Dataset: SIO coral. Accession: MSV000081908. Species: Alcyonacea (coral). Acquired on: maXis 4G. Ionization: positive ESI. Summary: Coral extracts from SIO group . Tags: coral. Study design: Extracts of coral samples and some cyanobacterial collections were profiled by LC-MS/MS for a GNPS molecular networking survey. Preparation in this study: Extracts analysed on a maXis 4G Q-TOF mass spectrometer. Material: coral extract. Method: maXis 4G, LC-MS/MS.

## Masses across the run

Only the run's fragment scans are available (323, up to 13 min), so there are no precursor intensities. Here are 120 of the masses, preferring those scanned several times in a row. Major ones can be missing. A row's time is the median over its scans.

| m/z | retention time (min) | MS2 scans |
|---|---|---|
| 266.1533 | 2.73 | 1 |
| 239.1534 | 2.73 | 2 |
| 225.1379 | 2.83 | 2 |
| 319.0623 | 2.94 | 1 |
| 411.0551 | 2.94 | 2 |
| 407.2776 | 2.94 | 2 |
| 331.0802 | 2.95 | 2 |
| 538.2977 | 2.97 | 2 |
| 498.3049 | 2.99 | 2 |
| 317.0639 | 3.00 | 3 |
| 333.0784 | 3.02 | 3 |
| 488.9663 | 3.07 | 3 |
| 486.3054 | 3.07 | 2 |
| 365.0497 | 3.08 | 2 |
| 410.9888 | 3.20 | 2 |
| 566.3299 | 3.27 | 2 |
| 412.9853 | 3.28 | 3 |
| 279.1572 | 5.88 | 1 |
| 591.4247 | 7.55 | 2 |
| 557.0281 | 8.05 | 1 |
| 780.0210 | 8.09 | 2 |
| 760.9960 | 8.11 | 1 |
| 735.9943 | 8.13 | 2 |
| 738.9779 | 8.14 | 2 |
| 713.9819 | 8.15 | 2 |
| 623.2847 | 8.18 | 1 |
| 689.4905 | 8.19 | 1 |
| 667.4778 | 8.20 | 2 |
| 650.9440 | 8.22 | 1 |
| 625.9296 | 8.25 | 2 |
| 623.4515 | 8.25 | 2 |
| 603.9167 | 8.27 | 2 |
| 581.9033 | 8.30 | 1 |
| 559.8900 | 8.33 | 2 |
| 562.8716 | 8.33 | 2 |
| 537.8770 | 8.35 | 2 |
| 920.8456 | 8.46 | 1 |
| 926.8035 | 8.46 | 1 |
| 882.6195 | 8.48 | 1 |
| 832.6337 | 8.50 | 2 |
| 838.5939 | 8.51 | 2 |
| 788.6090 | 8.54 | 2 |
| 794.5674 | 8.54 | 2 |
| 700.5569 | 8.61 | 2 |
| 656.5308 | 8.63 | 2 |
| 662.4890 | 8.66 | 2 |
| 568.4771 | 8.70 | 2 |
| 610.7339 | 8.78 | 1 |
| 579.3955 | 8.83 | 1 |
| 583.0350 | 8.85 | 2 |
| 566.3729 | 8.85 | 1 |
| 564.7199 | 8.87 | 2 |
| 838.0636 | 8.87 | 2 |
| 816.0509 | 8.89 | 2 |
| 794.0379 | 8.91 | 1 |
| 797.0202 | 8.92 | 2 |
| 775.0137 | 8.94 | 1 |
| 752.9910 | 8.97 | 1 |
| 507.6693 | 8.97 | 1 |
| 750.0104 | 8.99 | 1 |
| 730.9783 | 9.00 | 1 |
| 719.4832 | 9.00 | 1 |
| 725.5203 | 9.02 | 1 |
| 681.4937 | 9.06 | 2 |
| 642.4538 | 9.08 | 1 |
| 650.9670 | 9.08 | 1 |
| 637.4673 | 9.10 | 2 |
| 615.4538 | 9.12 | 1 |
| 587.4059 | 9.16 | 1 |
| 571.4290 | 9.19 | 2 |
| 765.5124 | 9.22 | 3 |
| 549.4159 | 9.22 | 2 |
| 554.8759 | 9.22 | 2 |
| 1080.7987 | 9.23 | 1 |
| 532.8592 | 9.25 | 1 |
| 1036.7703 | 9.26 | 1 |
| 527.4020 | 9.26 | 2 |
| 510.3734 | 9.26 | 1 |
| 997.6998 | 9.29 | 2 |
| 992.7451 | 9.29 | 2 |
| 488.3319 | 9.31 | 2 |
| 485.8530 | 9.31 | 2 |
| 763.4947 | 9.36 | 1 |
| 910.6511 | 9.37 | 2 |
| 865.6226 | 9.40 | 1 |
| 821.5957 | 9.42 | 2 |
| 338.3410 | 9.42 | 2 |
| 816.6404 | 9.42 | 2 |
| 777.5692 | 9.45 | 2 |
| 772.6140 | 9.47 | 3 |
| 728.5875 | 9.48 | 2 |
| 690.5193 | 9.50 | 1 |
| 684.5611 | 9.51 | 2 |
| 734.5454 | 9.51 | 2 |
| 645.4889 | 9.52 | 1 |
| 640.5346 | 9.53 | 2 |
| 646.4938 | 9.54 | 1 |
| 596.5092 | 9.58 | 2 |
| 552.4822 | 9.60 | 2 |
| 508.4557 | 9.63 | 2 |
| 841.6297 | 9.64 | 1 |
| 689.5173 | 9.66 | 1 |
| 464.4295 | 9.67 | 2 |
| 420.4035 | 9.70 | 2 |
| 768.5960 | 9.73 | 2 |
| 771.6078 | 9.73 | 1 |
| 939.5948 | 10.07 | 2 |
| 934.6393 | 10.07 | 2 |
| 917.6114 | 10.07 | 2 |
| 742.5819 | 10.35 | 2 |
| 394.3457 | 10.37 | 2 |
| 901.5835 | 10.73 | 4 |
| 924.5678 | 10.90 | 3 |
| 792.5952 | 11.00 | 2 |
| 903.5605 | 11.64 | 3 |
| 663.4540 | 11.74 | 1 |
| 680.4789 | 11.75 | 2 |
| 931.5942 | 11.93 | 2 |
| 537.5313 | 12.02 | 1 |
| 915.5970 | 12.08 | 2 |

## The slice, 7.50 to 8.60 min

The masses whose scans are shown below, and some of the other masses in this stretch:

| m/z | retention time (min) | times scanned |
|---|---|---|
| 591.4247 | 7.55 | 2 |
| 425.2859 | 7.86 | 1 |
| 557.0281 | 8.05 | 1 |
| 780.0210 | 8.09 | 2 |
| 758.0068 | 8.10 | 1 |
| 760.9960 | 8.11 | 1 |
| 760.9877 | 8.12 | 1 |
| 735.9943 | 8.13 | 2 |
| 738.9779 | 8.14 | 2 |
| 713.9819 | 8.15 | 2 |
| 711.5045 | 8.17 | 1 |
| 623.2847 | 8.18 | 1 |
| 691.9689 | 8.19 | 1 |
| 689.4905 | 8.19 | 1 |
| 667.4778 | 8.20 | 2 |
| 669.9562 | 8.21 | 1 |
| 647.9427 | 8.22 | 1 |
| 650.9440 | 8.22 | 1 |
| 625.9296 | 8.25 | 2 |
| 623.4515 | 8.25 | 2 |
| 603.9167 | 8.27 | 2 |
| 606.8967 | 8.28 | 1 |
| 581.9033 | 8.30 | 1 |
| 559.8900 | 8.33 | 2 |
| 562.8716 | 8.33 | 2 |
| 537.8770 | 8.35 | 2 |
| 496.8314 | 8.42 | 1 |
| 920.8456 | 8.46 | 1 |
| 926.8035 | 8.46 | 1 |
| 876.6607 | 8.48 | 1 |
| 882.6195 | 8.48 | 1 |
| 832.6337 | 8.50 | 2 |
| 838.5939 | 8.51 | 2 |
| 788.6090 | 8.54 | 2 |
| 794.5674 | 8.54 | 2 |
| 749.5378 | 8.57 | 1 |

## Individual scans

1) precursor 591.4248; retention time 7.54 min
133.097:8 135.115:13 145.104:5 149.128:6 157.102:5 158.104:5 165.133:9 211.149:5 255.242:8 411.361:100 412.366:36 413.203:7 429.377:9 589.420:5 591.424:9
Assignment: Tentative composition C35H59O7+. (p = 0.80).
Possible structures for C35H58O7 [M+H]+ (probability):
- CCC(CCC(C)C1CCC2C3C(=O)C=C4CC(OC5OC(CO)C(O)C(O)C5O)CCC4(C)C3CCC12C)C(C)C, p=0.17
- not listed, p=0.83
Assigned peaks:
- m/z 411.361 C29H47O+
- m/z 157.102 C12H13+

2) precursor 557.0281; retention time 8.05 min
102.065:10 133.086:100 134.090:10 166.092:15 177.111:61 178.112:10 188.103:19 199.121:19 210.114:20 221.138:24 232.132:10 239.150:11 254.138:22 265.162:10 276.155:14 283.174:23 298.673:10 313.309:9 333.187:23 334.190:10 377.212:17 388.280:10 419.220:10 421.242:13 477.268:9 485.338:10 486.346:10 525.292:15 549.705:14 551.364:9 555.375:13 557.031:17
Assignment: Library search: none. Formula: undetermined. By mass alone: 102.065 C3H8N3O+.

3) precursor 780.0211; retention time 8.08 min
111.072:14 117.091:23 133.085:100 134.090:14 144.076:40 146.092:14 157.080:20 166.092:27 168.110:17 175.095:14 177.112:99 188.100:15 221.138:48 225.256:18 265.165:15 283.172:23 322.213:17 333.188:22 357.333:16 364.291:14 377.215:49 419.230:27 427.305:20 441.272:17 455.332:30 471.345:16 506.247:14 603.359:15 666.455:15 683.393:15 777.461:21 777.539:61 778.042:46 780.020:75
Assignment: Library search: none. Formula: undetermined. By mass alone: 144.076 C5H10N3O2+, 117.091 C6H13O2+.

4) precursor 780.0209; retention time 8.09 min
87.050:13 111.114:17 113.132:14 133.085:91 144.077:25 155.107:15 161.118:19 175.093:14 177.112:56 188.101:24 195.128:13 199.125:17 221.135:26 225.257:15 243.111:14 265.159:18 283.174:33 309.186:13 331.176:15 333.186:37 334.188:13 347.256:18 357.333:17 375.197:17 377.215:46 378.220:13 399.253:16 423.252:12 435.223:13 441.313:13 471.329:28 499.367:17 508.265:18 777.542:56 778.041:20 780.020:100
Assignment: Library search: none. Formula: undetermined. By mass alone: 155.107 C9H15O2+, 113.132 C8H17+.

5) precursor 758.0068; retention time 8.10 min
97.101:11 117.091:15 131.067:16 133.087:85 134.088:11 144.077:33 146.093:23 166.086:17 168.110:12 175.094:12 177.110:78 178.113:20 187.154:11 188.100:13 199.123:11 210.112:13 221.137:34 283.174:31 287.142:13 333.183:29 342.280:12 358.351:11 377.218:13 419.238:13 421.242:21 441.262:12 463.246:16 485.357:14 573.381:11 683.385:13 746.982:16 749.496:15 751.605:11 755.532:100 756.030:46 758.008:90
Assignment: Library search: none. Formula: undetermined. By mass alone: 117.091 C6H13O2+, 97.101 C7H13+.

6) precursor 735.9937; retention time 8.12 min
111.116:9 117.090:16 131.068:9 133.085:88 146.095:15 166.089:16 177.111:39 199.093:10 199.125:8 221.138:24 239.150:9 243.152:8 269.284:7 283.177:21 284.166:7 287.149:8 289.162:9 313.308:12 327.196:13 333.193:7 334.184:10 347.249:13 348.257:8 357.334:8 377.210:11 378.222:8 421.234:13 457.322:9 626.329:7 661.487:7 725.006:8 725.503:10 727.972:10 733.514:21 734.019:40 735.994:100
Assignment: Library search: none. Formula: undetermined. By mass alone: 146.095 C10H12N+, 111.116 C8H15+.

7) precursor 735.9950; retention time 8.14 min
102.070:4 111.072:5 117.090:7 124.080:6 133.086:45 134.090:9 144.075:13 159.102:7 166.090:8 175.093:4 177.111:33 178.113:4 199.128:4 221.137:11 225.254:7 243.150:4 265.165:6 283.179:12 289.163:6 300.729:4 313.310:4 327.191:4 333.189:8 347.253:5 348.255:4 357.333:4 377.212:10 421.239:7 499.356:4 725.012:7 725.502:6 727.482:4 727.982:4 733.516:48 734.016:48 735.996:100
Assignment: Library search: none. Formula: undetermined. By mass alone: 144.075 C5H10N3O2+.

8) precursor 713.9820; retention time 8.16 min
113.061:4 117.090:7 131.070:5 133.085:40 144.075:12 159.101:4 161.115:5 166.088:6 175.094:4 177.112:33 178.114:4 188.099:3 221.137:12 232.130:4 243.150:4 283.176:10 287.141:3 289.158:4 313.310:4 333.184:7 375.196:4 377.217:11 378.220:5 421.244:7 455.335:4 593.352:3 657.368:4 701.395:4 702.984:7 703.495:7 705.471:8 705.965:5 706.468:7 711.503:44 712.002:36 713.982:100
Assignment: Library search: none. Formula: undetermined. By mass alone: 159.101 C8H15O3+, 144.075 C5H10N3O2+, 131.070 C6H11O3+.

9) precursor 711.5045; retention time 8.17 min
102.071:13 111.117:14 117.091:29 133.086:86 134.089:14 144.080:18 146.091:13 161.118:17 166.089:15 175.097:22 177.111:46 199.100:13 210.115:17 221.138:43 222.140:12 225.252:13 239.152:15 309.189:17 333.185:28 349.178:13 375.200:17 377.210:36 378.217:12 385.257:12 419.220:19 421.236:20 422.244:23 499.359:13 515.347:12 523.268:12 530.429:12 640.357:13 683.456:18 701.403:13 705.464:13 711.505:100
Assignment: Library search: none. Formula: undetermined. By mass alone: 146.091 C5H12N3O2+, 144.080 C10H10N+, 117.091 C6H13O2+, 111.117 C8H15+.

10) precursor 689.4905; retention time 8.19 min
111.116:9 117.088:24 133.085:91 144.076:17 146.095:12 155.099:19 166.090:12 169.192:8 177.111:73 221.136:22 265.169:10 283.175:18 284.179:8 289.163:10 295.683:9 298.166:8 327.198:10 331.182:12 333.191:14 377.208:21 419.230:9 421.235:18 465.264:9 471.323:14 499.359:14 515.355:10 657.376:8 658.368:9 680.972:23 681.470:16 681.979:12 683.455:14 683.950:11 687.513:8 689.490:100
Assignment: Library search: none. Formula: undetermined. By mass alone: 146.095 C10H12N+, 144.076 C5H10N3O2+, 111.116 C8H15+.

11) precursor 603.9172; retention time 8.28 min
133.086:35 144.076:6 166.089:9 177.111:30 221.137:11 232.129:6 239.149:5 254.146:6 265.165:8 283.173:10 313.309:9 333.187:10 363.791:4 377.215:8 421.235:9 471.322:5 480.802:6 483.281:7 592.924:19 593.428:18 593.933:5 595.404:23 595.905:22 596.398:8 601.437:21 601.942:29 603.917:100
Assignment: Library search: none. Formula: undetermined. By mass alone: 144.076 C5H10N3O2+.

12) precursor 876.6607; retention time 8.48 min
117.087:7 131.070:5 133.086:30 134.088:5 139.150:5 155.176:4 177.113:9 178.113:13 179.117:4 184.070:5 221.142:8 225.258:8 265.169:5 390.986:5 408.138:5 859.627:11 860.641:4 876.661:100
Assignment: Tentative composition C44H94NO15+.

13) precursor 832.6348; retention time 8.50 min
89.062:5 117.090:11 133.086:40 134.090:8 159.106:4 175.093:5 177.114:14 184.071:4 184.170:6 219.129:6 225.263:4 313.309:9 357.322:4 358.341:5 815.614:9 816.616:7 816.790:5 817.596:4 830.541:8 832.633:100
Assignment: Tentative composition C42H90NO14+. (p = 0.53).
Assigned peaks:
- m/z 832.633 precursor
- m/z 313.309 C20H41O2+
- m/z 184.170 C11H22NO+
- m/z 117.090 C6H13O2+

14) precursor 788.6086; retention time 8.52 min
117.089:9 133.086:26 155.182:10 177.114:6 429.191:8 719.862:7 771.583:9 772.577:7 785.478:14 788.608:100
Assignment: Tentative composition C40H86NO13+.

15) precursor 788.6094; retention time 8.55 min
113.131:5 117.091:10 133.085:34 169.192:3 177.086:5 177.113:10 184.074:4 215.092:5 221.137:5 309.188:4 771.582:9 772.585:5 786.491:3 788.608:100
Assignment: [M+NH4]+ of C40H82O13; a weak lead is CCCCCCCCCCCCCCCCOCCOCCOCCOCCOCCOCCOCCOCCOCCOCCOCCOCCO or something close to it. (p = 0.52).
Possible structures for C40H82O13 [M+NH4]+ (probability):
- CCCCCCCCCCCCCCCCOCCOCCOCCOCCOCCOCCOCCOCCOCCOCCOCCOCCO, p=0.36
- not listed, p=0.64
Assigned peaks:
- m/z 788.608 precursor
- m/z 771.582 C40H83O13+
- m/z 117.091 C6H13O2+

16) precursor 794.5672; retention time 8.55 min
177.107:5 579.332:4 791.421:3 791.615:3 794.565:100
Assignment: Tentative composition C45H81NO8P+.

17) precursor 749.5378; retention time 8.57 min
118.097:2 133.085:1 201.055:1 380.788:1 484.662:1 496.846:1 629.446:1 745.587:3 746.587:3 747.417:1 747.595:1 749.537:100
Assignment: The ion is C38H78NaO12+. Another ion of the same compound would help confirm this.

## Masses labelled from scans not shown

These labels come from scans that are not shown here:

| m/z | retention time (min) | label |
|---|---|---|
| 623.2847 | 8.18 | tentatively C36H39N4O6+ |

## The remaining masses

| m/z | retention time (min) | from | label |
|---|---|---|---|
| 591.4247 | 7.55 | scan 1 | tentatively C35H59O7+ |
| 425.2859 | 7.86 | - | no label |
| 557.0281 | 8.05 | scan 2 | no label |
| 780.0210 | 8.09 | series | likely a PEG-type polymer or detergent, one of a series 44.026 Da apart in neutral mass |
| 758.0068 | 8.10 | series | likely a PEG-type polymer or detergent, one of a series 44.026 Da apart in neutral mass |
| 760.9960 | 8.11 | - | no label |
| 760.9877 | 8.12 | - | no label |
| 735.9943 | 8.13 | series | likely a PEG-type polymer or detergent, one of a series 44.026 Da apart in neutral mass |
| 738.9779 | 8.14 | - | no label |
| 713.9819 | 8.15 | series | likely a PEG-type polymer or detergent, one of a series 44.026 Da apart in neutral mass |
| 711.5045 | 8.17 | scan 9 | no label |
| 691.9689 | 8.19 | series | likely a PEG-type polymer or detergent, one of a series 44.026 Da apart in neutral mass |
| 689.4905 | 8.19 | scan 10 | no label |
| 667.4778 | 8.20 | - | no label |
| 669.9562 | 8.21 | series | likely a PEG-type polymer or detergent, one of a series 44.026 Da apart in neutral mass |
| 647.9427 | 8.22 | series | likely a PEG-type polymer or detergent, one of a series 44.026 Da apart in neutral mass |
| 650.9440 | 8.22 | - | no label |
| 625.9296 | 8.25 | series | likely a PEG-type polymer or detergent, one of a series 44.026 Da apart in neutral mass |
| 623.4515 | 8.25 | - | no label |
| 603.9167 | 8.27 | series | likely a PEG-type polymer or detergent, one of a series 44.026 Da apart in neutral mass |
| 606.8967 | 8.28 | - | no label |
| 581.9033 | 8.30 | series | likely a PEG-type polymer or detergent, one of a series 44.026 Da apart in neutral mass |
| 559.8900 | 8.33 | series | likely a PEG-type polymer or detergent, one of a series 44.026 Da apart in neutral mass |
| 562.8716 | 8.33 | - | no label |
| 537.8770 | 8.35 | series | likely a PEG-type polymer or detergent, one of a series 44.026 Da apart in neutral mass |
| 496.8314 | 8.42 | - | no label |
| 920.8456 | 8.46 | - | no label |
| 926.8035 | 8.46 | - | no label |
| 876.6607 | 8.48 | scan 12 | tentatively C44H94NO15+, in a PEG-type series, so probably a contaminant |
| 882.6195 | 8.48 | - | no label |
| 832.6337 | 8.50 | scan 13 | tentatively C42H90NO14+, in a PEG-type series, so probably a contaminant |
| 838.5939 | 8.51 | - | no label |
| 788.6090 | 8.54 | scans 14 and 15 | tentatively CCCCCCCCCCCCCCCCOCCOCCOCCOCCOCCOCCOCCOCCOCCOCCOCCOCCO or an isomer, C40H82O13 [M+NH4]+, usually a lab contaminant |
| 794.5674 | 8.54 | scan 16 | tentatively C45H81NO8P+ |
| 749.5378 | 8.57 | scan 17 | probably C38H78NaO12+ |